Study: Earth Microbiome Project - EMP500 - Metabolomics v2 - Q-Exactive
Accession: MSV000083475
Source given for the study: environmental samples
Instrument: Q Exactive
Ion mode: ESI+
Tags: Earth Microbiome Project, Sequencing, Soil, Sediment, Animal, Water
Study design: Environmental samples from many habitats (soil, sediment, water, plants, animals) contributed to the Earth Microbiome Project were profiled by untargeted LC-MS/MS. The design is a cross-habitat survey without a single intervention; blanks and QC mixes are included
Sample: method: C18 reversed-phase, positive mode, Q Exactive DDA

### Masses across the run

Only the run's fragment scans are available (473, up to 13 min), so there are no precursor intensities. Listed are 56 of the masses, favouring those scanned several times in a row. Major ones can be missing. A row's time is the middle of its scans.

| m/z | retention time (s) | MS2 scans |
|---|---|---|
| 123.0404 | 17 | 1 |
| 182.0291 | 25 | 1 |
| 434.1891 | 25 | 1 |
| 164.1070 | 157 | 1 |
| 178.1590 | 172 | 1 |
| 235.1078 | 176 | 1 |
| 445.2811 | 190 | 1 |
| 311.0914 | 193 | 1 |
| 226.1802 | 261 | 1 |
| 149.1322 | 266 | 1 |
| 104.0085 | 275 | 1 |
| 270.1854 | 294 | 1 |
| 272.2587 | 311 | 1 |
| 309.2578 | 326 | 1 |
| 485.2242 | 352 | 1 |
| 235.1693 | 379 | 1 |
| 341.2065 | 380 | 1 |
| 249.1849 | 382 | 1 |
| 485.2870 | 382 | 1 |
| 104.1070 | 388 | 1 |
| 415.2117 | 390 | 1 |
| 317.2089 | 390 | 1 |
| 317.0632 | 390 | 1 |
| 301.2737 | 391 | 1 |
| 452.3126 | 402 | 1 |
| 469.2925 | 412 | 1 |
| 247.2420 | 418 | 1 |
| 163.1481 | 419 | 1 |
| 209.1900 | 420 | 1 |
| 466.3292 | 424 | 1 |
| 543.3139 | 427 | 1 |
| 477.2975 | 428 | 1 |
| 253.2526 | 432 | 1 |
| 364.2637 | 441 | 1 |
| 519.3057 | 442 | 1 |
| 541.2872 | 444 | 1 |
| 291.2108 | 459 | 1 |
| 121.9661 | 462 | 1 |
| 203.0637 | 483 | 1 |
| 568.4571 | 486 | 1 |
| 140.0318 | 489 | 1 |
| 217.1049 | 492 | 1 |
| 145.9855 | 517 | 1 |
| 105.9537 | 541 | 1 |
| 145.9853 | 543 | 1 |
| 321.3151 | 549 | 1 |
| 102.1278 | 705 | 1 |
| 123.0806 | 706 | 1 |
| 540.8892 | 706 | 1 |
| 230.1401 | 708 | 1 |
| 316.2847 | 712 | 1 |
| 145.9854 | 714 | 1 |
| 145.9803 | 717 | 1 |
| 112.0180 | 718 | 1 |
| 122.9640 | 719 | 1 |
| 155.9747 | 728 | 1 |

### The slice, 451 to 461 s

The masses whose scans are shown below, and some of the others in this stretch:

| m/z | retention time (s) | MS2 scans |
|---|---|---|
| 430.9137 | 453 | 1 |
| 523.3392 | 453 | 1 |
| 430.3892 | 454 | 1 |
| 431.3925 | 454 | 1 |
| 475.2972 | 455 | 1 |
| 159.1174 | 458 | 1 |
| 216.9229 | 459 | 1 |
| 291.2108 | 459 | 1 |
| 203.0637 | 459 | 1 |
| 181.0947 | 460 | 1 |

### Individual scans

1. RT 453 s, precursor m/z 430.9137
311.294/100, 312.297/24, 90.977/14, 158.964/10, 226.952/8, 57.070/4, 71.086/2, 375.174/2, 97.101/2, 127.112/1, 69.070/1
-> Likely salt cluster ion. This scan alone may not settle the call. Estimated probability 0.83.

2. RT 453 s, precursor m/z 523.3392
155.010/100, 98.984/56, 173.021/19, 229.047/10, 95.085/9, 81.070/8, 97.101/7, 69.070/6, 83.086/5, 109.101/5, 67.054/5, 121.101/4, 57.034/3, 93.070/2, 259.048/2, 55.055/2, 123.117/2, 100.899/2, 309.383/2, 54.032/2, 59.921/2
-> Tentative composition C26H52O8P+. Estimated probability 0.74.

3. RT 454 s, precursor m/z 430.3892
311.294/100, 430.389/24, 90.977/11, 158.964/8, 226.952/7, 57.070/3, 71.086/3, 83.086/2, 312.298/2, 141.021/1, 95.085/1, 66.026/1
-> Tentatively bis(2-hydroxyethyl)-methyl-(2-octadecanoyloxyethyl)azanium, CCCCCCCCCCCCCCCCCC(=O)OCC[N+](C)(CCO)CCO or a related isomer (C25H52NO4, [M]+). Estimated probability 0.58.

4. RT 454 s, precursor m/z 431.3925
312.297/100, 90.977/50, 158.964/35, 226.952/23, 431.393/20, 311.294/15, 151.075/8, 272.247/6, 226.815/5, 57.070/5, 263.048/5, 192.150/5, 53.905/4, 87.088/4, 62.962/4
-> Ion formula C25H52NO4+; adduct and structure open. What was isolated is the M+1 isotope of that ion.

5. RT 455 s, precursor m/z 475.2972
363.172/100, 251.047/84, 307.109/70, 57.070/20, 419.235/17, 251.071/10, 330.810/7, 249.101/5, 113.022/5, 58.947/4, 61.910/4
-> Losses from the precursor: C4H8 to 419.235. Tentatively bis(2,4-ditert-butylphenyl) hydrogen phosphate, CC(C)(C)c1ccc(OP(=O)(O)Oc2ccc(C(C)(C)C)cc2C(C)(C)C)c(C(C)(C)C)c1 (C28H43O4P, [M+H]+). Estimated probability 0.58.
Candidates for C28H43O4P [M+H]+, with the chance of each: bis(2,4-ditert-butylphenyl) hydrogen phosphate, CC(C)(C)c1ccc(OP(=O)(O)Oc2ccc(C(C)(C)C)cc2C(C)(C)C)c(C(C)(C)C)c1: 0.58; not listed: 0.42

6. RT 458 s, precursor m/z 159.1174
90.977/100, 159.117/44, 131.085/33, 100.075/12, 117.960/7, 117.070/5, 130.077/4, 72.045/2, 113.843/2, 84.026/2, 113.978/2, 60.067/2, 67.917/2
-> Losses from the precursor: C2H4 to 131.085. Tentative composition C12H15+. This scan alone may not settle the call. Much of the strong signal is not assigned to this ion.

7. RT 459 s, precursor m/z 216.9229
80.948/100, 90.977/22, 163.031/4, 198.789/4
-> Likely inorganic or metal-containing ion. Estimated probability 0.65.

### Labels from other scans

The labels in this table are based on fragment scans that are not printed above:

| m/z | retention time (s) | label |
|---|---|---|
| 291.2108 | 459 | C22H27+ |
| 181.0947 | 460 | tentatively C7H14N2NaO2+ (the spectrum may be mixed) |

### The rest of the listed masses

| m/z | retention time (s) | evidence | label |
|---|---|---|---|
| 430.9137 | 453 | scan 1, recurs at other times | probably a salt cluster ion (perhaps background, or a peak's tail) |
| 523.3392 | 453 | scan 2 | tentatively C26H52O8P+ |
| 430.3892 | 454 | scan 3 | tentatively bis(2-hydroxyethyl)-methyl-(2-octadecanoyloxyethyl)azanium or an isomer, C25H52NO4 [M]+, usually a lab contaminant |
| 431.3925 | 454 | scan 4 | perhaps an isotope peak of C25H52NO4+ |
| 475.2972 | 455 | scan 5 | tentatively bis(2,4-ditert-butylphenyl) hydrogen phosphate, C28H43O4P [M+H]+, usually a lab contaminant |
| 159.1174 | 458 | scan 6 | tentatively C12H15+ (the spectrum may be mixed) |
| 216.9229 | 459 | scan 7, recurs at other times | probably an inorganic or metal-containing ion (perhaps background, or a peak's tail) |
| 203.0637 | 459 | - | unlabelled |